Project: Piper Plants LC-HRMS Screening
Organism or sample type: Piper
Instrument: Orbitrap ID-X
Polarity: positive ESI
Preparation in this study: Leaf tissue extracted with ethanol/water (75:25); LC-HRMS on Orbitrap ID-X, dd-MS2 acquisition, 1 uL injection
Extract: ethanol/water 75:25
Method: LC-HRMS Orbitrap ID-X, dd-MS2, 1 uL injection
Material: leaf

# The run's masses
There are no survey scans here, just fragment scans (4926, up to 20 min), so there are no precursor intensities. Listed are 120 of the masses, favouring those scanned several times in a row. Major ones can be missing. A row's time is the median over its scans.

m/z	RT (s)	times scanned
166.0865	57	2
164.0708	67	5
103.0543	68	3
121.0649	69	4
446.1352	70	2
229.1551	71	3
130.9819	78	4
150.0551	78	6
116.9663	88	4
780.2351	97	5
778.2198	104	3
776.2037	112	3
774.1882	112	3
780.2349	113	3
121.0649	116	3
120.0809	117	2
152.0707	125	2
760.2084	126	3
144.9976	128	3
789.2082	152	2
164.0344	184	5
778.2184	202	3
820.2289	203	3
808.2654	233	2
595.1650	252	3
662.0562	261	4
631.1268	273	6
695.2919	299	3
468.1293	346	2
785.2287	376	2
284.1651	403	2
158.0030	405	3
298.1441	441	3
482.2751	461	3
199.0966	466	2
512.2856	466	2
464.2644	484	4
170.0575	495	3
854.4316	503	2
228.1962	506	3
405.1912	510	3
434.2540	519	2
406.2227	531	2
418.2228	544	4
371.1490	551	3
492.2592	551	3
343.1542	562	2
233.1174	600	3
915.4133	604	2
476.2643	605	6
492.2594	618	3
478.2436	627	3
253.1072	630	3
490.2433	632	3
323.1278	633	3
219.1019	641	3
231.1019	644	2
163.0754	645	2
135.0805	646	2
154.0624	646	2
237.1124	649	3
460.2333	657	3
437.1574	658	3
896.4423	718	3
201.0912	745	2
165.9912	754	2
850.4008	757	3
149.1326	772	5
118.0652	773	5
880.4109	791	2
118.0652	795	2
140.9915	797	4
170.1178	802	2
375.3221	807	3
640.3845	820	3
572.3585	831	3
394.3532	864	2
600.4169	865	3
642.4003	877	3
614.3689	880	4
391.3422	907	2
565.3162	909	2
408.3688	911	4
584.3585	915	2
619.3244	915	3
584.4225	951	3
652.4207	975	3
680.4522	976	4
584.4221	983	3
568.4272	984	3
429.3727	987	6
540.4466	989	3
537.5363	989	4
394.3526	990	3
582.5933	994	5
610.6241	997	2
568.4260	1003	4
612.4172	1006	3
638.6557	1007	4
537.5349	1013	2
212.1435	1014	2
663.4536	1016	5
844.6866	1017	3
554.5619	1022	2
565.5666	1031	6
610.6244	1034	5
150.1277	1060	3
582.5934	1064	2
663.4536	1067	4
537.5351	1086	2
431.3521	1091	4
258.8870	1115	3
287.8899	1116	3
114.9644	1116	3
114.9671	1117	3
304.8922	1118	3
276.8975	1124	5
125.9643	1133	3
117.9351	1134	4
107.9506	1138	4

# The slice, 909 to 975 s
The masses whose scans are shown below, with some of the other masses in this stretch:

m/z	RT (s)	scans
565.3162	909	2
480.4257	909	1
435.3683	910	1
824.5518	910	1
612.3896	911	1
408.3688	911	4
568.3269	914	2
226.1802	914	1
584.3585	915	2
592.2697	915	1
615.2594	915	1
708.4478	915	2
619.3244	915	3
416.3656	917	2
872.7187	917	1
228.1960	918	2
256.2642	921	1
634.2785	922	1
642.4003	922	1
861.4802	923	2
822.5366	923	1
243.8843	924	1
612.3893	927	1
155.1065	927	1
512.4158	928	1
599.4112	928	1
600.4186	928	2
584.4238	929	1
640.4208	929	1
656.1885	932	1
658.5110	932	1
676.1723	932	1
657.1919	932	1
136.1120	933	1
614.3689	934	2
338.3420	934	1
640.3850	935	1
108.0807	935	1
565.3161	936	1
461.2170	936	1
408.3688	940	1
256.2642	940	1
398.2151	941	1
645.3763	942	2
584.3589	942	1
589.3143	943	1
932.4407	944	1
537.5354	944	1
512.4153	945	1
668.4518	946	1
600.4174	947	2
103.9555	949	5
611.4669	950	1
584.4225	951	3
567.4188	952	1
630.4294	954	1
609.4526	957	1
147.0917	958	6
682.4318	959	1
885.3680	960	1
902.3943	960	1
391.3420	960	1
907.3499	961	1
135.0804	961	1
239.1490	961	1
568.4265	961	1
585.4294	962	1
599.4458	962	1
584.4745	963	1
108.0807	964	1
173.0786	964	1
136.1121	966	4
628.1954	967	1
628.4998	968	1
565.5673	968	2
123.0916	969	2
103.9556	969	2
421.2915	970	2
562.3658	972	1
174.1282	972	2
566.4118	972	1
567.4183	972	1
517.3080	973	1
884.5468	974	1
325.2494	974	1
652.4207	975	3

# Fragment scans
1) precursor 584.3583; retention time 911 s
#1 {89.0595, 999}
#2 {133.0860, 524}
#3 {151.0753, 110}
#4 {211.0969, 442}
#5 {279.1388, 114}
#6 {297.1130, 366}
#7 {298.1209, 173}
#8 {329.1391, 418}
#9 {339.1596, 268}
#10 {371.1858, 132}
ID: Low-mass fragments fit 151.0753 C9H11O2+, 133.0860 C6H13O3+, 89.0595 C4H9O2+. Often a marker: 133.0860 (polyethylene glycol unit), 89.0595 (polyethylene glycol unit); isomers are possible.

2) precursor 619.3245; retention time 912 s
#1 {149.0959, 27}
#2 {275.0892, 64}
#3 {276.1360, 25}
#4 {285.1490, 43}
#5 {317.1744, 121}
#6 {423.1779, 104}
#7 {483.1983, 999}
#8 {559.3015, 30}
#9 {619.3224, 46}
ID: Ion C35H48NaO8+, likely [M+Na]+ of C35H48O8; structure open.
Annotated peaks: m/z 619.3224 C35H48NaO8+ precursor; m/z 483.1983 C25H32NaO8+ loss of C10H16; m/z 423.1779 C23H28NaO6+ loss of C12H20O2; m/z 317.1744 C19H25O4+; m/z 285.1490 C18H21O3+; m/z 275.0892 C13H16NaO5+

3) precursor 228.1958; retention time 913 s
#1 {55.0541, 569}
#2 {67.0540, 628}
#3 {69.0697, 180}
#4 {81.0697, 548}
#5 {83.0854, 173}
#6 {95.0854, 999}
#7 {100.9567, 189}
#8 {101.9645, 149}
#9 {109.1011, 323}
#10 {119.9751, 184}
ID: Ion formula C13H26NO2+; adduct and structure open.
Annotated peaks: m/z 109.1011 C8H13+ loss of C5H13NO2; m/z 95.0854 C7H11+ loss of C6H15NO2; m/z 83.0854 C6H11+ loss of C7H15NO2; m/z 81.0697 C6H9+ loss of C7H17NO2; m/z 69.0697 C5H9+ loss of C8H17NO2; m/z 67.0540 C5H7+ loss of C8H19NO2; m/z 55.0541 C4H7+ loss of C9H19NO2

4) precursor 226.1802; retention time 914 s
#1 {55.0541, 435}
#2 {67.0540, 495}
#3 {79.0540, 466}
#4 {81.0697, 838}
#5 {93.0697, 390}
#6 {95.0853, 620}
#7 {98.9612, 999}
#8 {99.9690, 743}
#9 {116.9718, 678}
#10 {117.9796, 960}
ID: Ion formula C13H24NO2+; adduct and structure open. Another ion of the same compound would help confirm this.

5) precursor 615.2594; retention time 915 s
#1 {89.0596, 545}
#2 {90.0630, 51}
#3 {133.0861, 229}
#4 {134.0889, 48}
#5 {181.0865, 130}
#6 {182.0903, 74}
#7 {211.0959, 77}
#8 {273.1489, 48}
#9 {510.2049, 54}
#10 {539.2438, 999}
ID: Low-mass fragments fit 133.0861 C6H13O3+, 89.0596 C4H9O2+. Often a marker: 133.0861 (polyethylene glycol unit), 89.0596 (polyethylene glycol unit); isomers are possible.

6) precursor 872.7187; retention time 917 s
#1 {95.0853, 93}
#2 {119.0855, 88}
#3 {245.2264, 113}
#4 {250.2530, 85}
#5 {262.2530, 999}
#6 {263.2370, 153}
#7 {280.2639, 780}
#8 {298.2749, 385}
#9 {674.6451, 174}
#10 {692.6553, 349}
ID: Likely the lipid HexCer 44:1;O4 (C50H97NO10, [M+H]+).
Annotated peaks: m/z 692.6553 C44H86NO4+ loss of C6H12O6; m/z 674.6451 C44H84NO3+ loss of C6H14O7; m/z 280.2639 C18H34NO+; m/z 263.2370 C18H31O+; m/z 262.2530 C18H32N+; m/z 250.2530 C17H32N+; m/z 245.2264 C18H29+; m/z 119.0855 C9H11+; m/z 95.0853 C7H11+

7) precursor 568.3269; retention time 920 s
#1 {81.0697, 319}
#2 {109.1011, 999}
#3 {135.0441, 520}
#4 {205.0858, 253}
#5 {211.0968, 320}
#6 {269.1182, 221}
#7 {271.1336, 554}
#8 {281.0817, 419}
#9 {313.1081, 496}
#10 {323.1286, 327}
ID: Best ion formula, uncertain: C33H46NO7+.
Annotated peaks: m/z 323.1286 C20H19O4+; m/z 271.1336 C17H19O3+; m/z 211.0968 C11H15O4+; m/z 205.0858 C12H13O3+; m/z 135.0441 C8H7O2+; m/z 109.1011 C8H13+; m/z 81.0697 C6H9+

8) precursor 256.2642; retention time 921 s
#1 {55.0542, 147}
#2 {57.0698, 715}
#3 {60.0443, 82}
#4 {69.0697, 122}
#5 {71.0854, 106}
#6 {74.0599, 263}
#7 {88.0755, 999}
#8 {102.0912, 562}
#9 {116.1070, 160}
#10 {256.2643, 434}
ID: Neutral formula C16H33NO ([M+H]+); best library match Palmitamide, SMILES CCCCCCCCCCCCCCCC(N)=O. In shorthand, FA 16:0 amide. The spectrum does not place double bonds or branches. Class: Lipids and lipid-like molecules > Fatty Acyls.
Annotated peaks: m/z 256.2643 C16H34NO+ precursor; m/z 116.1070 C6H14NO+ loss of C10H20; m/z 102.0912 C5H12NO+ loss of C11H22; m/z 88.0755 C4H10NO+ loss of C12H24; m/z 74.0599 C3H8NO+ loss of C13H26; m/z 71.0854 C5H11+ loss of C11H23NO; m/z 69.0697 C5H9+ loss of C11H25NO; m/z 57.0698 C4H9+ loss of C12H25NO; m/z 55.0542 C4H7+

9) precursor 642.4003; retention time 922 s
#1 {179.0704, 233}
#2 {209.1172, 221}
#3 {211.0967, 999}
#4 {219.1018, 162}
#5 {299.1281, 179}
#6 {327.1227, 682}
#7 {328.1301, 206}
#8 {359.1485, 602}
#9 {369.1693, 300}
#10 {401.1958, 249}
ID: Formula candidates: C37H56NO8+ 0.72. Under C37H56NO8+: assigned product ions: 401.1958 C23H29O6+, 369.1693 C22H25O5+, 359.1485 C20H23O6+, 327.1227 C19H19O5+, 299.1281 C18H19O4+, 219.1018 C13H15O3+, 211.0967 C11H15O4+, 209.1172 C12H17O3+, 179.0704 C10H11O3+.

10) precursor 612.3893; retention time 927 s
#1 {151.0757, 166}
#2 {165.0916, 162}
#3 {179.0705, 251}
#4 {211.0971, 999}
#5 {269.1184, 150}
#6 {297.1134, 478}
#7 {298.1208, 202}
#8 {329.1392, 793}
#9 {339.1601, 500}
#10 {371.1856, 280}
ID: Low-mass fragments fit 151.0757 C9H11O2+.

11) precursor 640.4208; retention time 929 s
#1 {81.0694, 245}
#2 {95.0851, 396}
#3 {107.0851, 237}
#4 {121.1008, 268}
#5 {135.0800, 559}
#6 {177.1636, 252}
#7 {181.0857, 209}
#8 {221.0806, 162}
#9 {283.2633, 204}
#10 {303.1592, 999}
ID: Best ion formula, uncertain: C38H58NO7+.
Annotated peaks: m/z 303.1592 C18H23O4+; m/z 283.2633 C18H35O2+; m/z 221.0806 C12H13O4+; m/z 181.0857 C10H13O3+; m/z 177.1636 C13H21+; m/z 135.0800 C9H11O+; m/z 121.1008 C9H13+; m/z 107.0851 C8H11+; m/z 95.0851 C7H11+; m/z 81.0694 C6H9+

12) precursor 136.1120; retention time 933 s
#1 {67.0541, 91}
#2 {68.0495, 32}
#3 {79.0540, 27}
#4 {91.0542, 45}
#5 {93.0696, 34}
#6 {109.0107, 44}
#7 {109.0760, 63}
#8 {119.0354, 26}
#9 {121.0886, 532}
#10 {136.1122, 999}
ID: Ion formula C9H14N+; adduct and structure open.
Annotated peaks: m/z 136.1122 C9H14N+ precursor; m/z 121.0886 C8H11N+•; m/z 93.0696 C7H9+ loss of C2H5N; m/z 91.0542 C7H7+ loss of C2H7N; m/z 79.0540 C6H7+ loss of C3H7N; m/z 68.0495 C4H6N+ loss of C5H8; m/z 67.0541 C5H7+ loss of C4H7N

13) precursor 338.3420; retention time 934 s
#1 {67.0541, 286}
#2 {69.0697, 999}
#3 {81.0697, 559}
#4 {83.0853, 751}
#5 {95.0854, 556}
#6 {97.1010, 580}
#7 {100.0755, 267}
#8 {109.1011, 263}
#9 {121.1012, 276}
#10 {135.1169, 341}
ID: [M+H]+ of FA 22:1 amide, C22H43NO; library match, given at the level the spectrum supports. Class: fatty acid amide.
Annotated peaks: m/z 135.1169 C10H15+; m/z 121.1012 C9H13+; m/z 109.1011 C8H13+; m/z 100.0755 C5H10NO+; m/z 97.1010 C7H13+; m/z 95.0854 C7H11+; m/z 83.0853 C6H11+; m/z 81.0697 C6H9+; m/z 69.0697 C5H9+; m/z 67.0541 C5H7+

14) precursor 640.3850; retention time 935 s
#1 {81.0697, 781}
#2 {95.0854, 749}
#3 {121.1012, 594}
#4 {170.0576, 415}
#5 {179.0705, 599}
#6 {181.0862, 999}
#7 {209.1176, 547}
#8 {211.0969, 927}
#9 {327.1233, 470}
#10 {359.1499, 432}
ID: Best ion formula, uncertain: C37H54NO8+. Class: Macrolides and analogues.
Annotated peaks: m/z 327.1233 C19H19O5+; m/z 211.0969 C11H15O4+; m/z 209.1176 C12H17O3+; m/z 181.0862 C10H13O3+; m/z 179.0705 C10H11O3+; m/z 170.0576 C8H10O4+•; m/z 121.1012 C9H13+; m/z 95.0854 C7H11+; m/z 81.0697 C6H9+

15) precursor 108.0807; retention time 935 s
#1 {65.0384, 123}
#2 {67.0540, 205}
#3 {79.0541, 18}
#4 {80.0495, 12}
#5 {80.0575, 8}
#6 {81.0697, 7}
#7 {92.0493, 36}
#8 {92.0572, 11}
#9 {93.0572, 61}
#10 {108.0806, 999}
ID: Ion formula C7H10N+; adduct and structure open.
Annotated peaks: m/z 108.0806 C7H10N+ precursor; m/z 93.0572 C6H7N+•; m/z 92.0493 C6H6N+ loss of CH4; m/z 80.0495 C5H6N+ loss of C2H4; m/z 79.0541 C6H7+ loss of CH3N; m/z 67.0540 C5H7+ loss of C2H3N; m/z 65.0384 C5H5+ loss of C2H5N

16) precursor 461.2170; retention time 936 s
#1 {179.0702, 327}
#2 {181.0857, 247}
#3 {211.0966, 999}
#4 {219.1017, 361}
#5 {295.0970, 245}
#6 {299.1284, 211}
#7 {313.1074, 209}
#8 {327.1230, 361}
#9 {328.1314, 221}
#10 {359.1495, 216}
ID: Ion C25H33O8+, likely [M+H]+ of C25H32O8; structure open.
Annotated peaks: m/z 359.1495 C20H23O6+ loss of C5H10O2; m/z 327.1230 C19H19O5+ loss of C6H14O3; m/z 313.1074 C18H17O5+ loss of C7H16O3; m/z 299.1284 C18H19O4+ loss of C7H14O4; m/z 219.1017 C13H15O3+; m/z 211.0966 C11H15O4+; m/z 181.0857 C10H13O3+; m/z 179.0702 C10H11O3+

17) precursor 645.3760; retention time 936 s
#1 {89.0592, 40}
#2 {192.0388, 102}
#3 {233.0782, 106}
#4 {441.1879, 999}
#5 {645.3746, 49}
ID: Best ion formula, uncertain: C38H54NaO7+.
Annotated peaks: m/z 645.3746 C38H54NaO7+ precursor; m/z 441.1879 C23H30NaO7+; m/z 233.0782 C11H14NaO4+; m/z 192.0388 C8H9NaO4+•

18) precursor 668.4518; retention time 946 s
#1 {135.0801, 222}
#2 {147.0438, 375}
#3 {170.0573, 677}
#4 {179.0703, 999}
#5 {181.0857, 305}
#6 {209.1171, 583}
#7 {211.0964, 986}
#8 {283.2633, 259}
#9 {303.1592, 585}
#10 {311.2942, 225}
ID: Low-mass fragments fit 135.0801 C9H11O+. Formula candidates: C40H62NO7+ 0.48.

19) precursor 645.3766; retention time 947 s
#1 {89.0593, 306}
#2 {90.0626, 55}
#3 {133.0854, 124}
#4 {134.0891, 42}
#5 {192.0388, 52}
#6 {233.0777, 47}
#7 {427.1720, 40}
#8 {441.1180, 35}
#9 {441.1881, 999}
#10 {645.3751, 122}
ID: Best ion formula, uncertain: C38H54NaO7+.
Annotated peaks: m/z 645.3751 C38H54NaO7+ precursor; m/z 441.1881 C23H30NaO7+; m/z 427.1720 C22H28NaO7+; m/z 233.0777 C11H14NaO4+

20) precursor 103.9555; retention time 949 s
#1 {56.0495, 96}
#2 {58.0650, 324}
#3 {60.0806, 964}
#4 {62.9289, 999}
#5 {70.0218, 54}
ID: Unknown.

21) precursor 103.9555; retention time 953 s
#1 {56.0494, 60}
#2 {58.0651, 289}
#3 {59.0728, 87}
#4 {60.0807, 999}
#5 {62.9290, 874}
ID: No confident match or formula.

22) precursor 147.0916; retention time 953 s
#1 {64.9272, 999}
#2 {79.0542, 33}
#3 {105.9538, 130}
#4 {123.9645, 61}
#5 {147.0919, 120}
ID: Best ion formula, uncertain: C9H11N2+. The call may need more than this one scan. Some main peaks are unassigned, so the spectrum may be mixed.

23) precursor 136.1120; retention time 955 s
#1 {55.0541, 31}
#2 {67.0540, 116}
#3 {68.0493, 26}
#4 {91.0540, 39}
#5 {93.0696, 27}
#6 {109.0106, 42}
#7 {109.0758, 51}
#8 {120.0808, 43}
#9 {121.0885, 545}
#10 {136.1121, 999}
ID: Ion formula C9H14N+; adduct and structure open.
Annotated peaks: m/z 136.1121 C9H14N+ precursor; m/z 121.0885 C8H11N+•; m/z 120.0808 C8H10N+ loss of CH4; m/z 93.0696 C7H9+ loss of C2H5N; m/z 91.0540 C7H7+ loss of C2H7N; m/z 68.0493 C4H6N+ loss of C5H8; m/z 67.0540 C5H7+ loss of C4H7N; m/z 55.0541 C4H7+ loss of C5H7N

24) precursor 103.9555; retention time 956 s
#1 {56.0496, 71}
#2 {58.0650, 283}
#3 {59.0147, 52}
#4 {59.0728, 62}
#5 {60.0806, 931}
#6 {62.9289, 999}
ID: No confident match or formula.

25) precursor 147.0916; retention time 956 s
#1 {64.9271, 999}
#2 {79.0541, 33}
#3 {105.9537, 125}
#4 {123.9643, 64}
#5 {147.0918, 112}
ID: Best ion formula, uncertain: C9H11N2+. The call may need more than this one scan. Some main peaks are unassigned, so the spectrum may be mixed.

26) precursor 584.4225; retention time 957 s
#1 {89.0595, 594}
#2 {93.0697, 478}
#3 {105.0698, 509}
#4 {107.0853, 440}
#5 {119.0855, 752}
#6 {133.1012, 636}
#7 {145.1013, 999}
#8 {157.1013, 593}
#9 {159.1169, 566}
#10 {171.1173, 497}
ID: Low-mass fragments fit 159.1169 C12H15+, 157.1013 C12H13+, 145.1013 C11H13+, 133.1012 C10H13+, 119.0855 C9H11+, 107.0853 C8H11+, 105.0698 C8H9+, 93.0697 C7H9+, 89.0595 C4H9O2+. Often a marker: 89.0595 (polyethylene glycol unit); isomers are possible.

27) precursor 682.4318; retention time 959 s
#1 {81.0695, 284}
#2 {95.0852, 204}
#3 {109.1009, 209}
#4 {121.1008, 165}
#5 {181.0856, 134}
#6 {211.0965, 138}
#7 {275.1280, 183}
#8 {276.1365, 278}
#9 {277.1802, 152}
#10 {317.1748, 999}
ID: Best ion formula, uncertain: C40H60NO8+.
Annotated peaks: m/z 317.1748 C19H25O4+; m/z 277.1802 C17H25O3+; m/z 275.1280 C16H19O4+; m/z 211.0965 C11H15O4+; m/z 181.0856 C10H13O3+; m/z 121.1008 C9H13+; m/z 109.1009 C8H13+; m/z 95.0852 C7H11+; m/z 81.0695 C6H9+

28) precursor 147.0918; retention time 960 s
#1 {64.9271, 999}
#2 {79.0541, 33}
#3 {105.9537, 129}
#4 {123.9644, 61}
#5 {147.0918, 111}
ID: Best ion formula, uncertain: C9H11N2+. The call may need more than this one scan. Some main peaks are unassigned, so the spectrum may be mixed.

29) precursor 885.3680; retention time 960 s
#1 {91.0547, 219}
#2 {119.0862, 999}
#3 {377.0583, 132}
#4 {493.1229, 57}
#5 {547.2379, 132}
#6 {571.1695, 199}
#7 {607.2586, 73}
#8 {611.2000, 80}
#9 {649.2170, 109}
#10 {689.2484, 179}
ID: [M+H]+ of C53H58O8P2; best candidate, uncertain: CC(C)(c1ccccc1)c1ccc(OP2(=O)OCC3(CO2)COP(=O)(Oc2ccc(C(C)(C)c4ccccc4)cc2C(C)(C)c2ccccc2)OC3)c(C(C)(C)c2ccccc2)c1.
Ranked candidates for C53H58O8P2 [M+H]+: 57% CC(C)(c1ccccc1)c1ccc(OP2(=O)OCC3(CO2)COP(=O)(Oc2ccc(C(C)(C)c4ccccc4)cc2C(C)(C)c2ccccc2)OC3)c(C(C)(C)c2ccccc2)c1; 43% not listed
Annotated peaks: m/z 119.0862 C9H11+; m/z 91.0547 C7H7+

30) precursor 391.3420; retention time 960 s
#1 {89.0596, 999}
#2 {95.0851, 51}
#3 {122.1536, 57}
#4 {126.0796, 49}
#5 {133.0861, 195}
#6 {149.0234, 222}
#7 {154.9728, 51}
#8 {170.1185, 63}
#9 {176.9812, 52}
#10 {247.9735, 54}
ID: Ion C22H47O5+, likely [M+H]+ of C22H46O5; structure open. Class: Organooxygen compounds.
Ranked candidates for C22H46O5 [M+H]+: 48% 2-[2-[2-(2-tetradecoxyethoxy)ethoxy]ethoxy]ethanol, CCCCCCCCCCCCCCOCCOCCOCCOCCO; 3% CCCCCCCCCCC(C)CCOCCOCCOCCOCCO (in silico); 49% not listed
Annotated peaks: m/z 95.0851 C7H11+

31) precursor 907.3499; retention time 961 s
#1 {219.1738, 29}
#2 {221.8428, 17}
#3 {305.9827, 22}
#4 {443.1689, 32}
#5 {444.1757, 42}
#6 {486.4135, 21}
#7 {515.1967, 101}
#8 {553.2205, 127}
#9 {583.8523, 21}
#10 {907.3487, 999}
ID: Comes out with scan 29, and the two masses fit one molecule, C53H58O8P2, as [M+H]+ there and [M+Na]+ here. [M+Na]+ of C53H58O8P2; best candidate, uncertain: CC(C)(c1ccccc1)c1ccc(OP2(=O)OCC3(CO2)COP(=O)(Oc2ccc(C(C)(C)c4ccccc4)cc2C(C)(C)c2ccccc2)OC3)c(C(C)(C)c2ccccc2)c1. Another ion of the same compound would help confirm this.
Annotated peaks: m/z 907.3487 C53H58NaO8P2+ precursor; m/z 219.1738 C15H23O+

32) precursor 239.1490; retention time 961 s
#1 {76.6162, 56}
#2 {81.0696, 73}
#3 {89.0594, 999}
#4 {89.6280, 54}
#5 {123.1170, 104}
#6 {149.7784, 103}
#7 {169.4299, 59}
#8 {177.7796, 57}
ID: [M+H]+ of C10H22O6; best candidate, uncertain: pentaethylene glycol, OCCOCCOCCOCCOCCO.
Ranked candidates for C10H22O6 [M+H]+: 60% pentaethylene glycol, OCCOCCOCCOCCOCCO; 40% not listed
Annotated peaks: m/z 123.1170 C9H15+; m/z 89.0594 C4H9O2+ loss of C6H14O4; m/z 81.0696 C6H9+

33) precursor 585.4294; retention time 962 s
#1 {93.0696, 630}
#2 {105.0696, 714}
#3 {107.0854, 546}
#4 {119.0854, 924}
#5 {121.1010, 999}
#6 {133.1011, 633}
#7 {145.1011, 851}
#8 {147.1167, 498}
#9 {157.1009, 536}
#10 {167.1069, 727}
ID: Formula C40H56O3, ion [M+H]+. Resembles Antheraxanthin (CC(C=CC=C(C)C=CC1=C(C)CC(O)CC1(C)C)=CC=CC=C(C)C=CC=C(C)C=CC12OC1(C)CC(O)CC2(C)C) but not peak for peak; possibly an isomer. Class: Prenol lipids.
Annotated peaks: m/z 157.1009 C12H13+; m/z 147.1167 C11H15+; m/z 145.1011 C11H13+; m/z 133.1011 C10H13+; m/z 121.1010 C9H13+; m/z 119.0854 C9H11+; m/z 107.0854 C8H11+; m/z 105.0696 C8H9+; m/z 93.0696 C7H9+

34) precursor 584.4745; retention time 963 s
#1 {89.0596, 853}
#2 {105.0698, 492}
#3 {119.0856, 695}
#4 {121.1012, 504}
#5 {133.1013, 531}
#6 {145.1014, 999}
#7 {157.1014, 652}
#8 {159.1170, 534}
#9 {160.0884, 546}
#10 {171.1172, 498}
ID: Tentatively CCCCCCCCCCCCCCOCCOCCOCCOCCOCCOCCOCCOCCO or a related isomer (C30H62O9, [M+NH4]+). Class: Organooxygen compounds. A better scan would help confirm this.
Annotated peaks: m/z 171.1172 C13H15+; m/z 160.0884 C11H12O+•; m/z 159.1170 C12H15+; m/z 157.1014 C12H13+; m/z 145.1014 C11H13+; m/z 133.1013 C10H13+; m/z 121.1012 C9H13+; m/z 119.0856 C9H11+; m/z 105.0698 C8H9+; m/z 89.0596 C4H9O2+

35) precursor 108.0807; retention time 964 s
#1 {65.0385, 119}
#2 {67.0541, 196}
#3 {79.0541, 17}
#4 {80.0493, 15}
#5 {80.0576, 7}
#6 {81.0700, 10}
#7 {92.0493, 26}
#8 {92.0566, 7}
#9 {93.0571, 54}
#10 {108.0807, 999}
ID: Ion formula C7H10N+; adduct and structure open.
Annotated peaks: m/z 108.0807 C7H10N+ precursor; m/z 93.0571 C6H7N+•; m/z 92.0493 C6H6N+ loss of CH4; m/z 81.0700 C6H9+ loss of HCN; m/z 80.0493 C5H6N+ loss of C2H4; m/z 79.0541 C6H7+ loss of CH3N; m/z 67.0541 C5H7+ loss of C2H3N; m/z 65.0385 C5H5+ loss of C2H5N

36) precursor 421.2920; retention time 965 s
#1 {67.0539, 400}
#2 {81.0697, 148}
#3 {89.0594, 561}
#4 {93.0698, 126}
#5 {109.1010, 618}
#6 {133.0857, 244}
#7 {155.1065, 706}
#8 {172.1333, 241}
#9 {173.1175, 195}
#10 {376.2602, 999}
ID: Low-mass fragments fit 173.1175 C9H17O3+, 172.1333 C9H18NO2+, 155.1065 C9H15O2+, 133.0857 C6H13O3+, 109.1010 C8H13+, 93.0698 C7H9+, 89.0594 C4H9O2+, 81.0697 C6H9+, 67.0539 C5H7+. Often a marker: 133.0857 (polyethylene glycol unit), 89.0594 (polyethylene glycol unit); isomers are possible.

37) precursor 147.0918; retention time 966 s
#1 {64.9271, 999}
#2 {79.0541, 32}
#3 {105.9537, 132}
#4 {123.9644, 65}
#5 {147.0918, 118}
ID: Best ion formula, uncertain: C9H11N2+. The call may need more than this one scan. Some main peaks are unassigned, so the spectrum may be mixed.

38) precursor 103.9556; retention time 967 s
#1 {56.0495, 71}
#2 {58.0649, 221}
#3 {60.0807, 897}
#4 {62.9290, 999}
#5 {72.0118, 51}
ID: No confident match or formula.

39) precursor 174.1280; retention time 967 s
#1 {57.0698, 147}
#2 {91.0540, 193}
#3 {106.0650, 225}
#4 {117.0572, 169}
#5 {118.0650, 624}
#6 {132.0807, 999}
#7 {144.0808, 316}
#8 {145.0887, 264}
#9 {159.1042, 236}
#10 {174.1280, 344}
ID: [M+H]+, C12H15N, CC1=CC(C)(C)Nc2ccccc21, 2,2,4-Trimethyl-1,2-dihydroquinoline [level 2]. Class: Organoheterocyclic compounds > Quinolines and derivatives.
Annotated peaks: m/z 174.1280 C12H16N+ precursor; m/z 159.1042 C11H13N+•; m/z 145.0887 C10H11N+•; m/z 144.0808 C10H10N+ loss of C2H6; m/z 132.0807 C9H10N+ loss of C3H6; m/z 118.0650 C8H8N+ loss of C4H8; m/z 117.0572 C8H7N+•; m/z 106.0650 C7H8N+ loss of C5H8; m/z 91.0540 C7H7+ loss of C5H9N; m/z 57.0698 C4H9+ loss of C8H7N

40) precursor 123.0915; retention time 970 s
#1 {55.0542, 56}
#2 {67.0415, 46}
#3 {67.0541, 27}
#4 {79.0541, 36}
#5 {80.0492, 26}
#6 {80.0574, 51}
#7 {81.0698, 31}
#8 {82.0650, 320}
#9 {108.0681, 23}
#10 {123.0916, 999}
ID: Formula candidates: C7H11N2+ 0.88. Top candidate: [M+H]+ of C7H10N2. Under C7H11N2+: fragment formulas: 82.0650 C5H8N+, 81.0698 C6H9+, 80.0492 C5H6N+, 79.0541 C6H7+, 67.0541 C5H7+, 55.0542 C4H7+. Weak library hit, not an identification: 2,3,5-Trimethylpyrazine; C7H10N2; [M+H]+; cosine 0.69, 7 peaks.

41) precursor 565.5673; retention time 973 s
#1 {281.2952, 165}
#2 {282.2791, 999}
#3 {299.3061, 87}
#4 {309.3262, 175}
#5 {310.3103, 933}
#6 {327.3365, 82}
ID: [M+H]+ of C36H72N2O2; probably N-[2-(hexadecanoylamino)ethyl]octadecanamide, CCCCCCCCCCCCCCCCCC(=O)NCCNC(=O)CCCCCCCCCCCCCCC or a near isomer. Class: Fatty Acyls.
Annotated peaks: m/z 327.3365 C20H43N2O+; m/z 310.3103 C20H40NO+; m/z 309.3262 C20H41N2+; m/z 299.3061 C18H39N2O+; m/z 282.2791 C18H36NO+; m/z 281.2952 C18H37N2+

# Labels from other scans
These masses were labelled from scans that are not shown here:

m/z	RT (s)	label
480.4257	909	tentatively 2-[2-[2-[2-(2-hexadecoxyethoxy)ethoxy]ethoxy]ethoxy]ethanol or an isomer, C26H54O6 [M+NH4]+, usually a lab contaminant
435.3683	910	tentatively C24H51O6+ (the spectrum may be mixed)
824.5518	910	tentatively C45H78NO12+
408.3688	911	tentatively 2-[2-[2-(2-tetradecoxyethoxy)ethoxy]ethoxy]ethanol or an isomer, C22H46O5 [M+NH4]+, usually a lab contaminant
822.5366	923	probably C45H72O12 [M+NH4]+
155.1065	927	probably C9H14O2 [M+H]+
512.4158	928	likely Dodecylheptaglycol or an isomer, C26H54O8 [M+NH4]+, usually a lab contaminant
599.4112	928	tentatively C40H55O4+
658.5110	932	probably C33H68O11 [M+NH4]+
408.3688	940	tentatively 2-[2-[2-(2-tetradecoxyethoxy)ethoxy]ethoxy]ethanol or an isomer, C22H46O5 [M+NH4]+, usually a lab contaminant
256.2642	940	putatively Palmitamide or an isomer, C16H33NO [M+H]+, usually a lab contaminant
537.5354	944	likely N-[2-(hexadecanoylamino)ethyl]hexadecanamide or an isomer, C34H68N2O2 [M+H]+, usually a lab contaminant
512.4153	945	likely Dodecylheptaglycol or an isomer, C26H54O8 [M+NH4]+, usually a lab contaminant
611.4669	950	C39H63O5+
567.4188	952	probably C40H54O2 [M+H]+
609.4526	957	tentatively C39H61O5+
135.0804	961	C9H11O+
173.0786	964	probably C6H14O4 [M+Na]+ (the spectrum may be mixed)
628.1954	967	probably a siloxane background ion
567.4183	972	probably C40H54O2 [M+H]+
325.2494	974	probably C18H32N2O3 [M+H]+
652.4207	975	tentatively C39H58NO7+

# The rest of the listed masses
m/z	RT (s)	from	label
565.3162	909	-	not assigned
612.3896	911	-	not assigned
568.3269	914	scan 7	tentatively C33H46NO7+
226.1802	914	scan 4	probably C13H24NO2+
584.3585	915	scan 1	not assigned
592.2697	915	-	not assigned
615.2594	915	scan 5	not assigned
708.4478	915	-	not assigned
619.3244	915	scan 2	probably C35H48O8 [M+Na]+
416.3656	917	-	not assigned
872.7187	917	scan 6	likely HexCer 44:1;O4, C50H97NO10 [M+H]+
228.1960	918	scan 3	C13H26NO2+
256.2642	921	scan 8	putatively Palmitamide or an isomer, C16H33NO [M+H]+, usually a lab contaminant
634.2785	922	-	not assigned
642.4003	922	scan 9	not assigned
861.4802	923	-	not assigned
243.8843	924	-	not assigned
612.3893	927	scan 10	not assigned
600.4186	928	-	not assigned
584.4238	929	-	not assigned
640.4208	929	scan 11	tentatively C38H58NO7+
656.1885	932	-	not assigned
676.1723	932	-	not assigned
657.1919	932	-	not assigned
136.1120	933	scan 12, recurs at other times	C9H14N+ (perhaps background, or a peak's tail)
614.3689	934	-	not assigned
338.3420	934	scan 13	putatively FA 22:1 amide, C22H43NO [M+H]+, usually a lab contaminant
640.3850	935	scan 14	tentatively C37H54NO8+
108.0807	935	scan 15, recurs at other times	C7H10N+ (perhaps background, or a peak's tail)
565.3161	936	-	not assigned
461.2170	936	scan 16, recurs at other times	probably C25H32O8 [M+H]+ (perhaps background, or a peak's tail)
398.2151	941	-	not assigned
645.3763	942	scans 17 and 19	tentatively C38H54NaO7+
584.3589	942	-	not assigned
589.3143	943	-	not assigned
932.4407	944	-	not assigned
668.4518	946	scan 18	not assigned
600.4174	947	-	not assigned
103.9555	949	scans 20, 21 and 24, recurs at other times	not assigned (perhaps background, or a peak's tail)
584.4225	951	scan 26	not assigned
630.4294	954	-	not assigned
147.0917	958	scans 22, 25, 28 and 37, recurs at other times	tentatively C9H11N2+ (the spectrum may be mixed) (perhaps background, or a peak's tail)
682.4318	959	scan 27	tentatively C40H60NO8+
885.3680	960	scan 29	tentatively CC(C)(c1ccccc1)c1ccc(OP2(=O)OCC3(CO2)COP(=O)(Oc2ccc(C(C)(C)c4ccccc4)cc2C(C)(C)c2ccccc2)OC3)c(C(C)(C)c2ccccc2)c1, C53H58O8P2 [M+H]+, usually a lab contaminant
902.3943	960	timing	probably [M+NH4]+ of the molecule that gives 885.3680 (C53H58O8P2), usually a lab contaminant
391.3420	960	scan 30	probably C22H46O5 [M+H]+
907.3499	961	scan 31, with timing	probably [M+Na]+ of the molecule that gives 885.3680 (C53H58O8P2), usually a lab contaminant
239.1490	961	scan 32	tentatively pentaethylene glycol, C10H22O6 [M+H]+, usually a lab contaminant
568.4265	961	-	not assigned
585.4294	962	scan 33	tentatively Antheraxanthin or an isomer, C40H56O3 [M+H]+
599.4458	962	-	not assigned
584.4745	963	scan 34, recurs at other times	tentatively CCCCCCCCCCCCCCOCCOCCOCCOCCOCCOCCOCCOCCO or an isomer, C30H62O9 [M+NH4]+, usually a lab contaminant (perhaps background, or a peak's tail)
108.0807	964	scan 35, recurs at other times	C7H10N+ (perhaps background, or a peak's tail)
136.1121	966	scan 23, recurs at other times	C9H14N+ (perhaps background, or a peak's tail)
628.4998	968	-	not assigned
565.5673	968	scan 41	likely N-[2-(hexadecanoylamino)ethyl]octadecanamide or an isomer, C36H72N2O2 [M+H]+, usually a lab contaminant
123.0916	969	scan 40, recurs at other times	not assigned (perhaps background, or a peak's tail)
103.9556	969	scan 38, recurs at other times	not assigned (perhaps background, or a peak's tail)
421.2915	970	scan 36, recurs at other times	not assigned (perhaps background, or a peak's tail)
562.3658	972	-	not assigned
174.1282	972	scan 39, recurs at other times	putatively 2,2,4-Trimethyl-1,2-dihydroquinoline, C12H15N [M+H]+, usually a lab contaminant (perhaps background, or a peak's tail)
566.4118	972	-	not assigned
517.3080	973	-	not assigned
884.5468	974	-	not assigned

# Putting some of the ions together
- At 960 s, 3 masses probably come from one molecule, tentatively CC(C)(c1ccccc1)c1ccc(OP2(=O)OCC3(CO2)COP(=O)(Oc2ccc(C(C)(C)c4ccccc4)cc2C(C)(C)c2ccccc2)OC3)c(C(C)(C)c2ccccc2)c1 (C53H58O8P2), usually a lab contaminant: 885.3680 [M+H]+, 907.3499 [M+Na]+ and 902.3943 [M+NH4]+.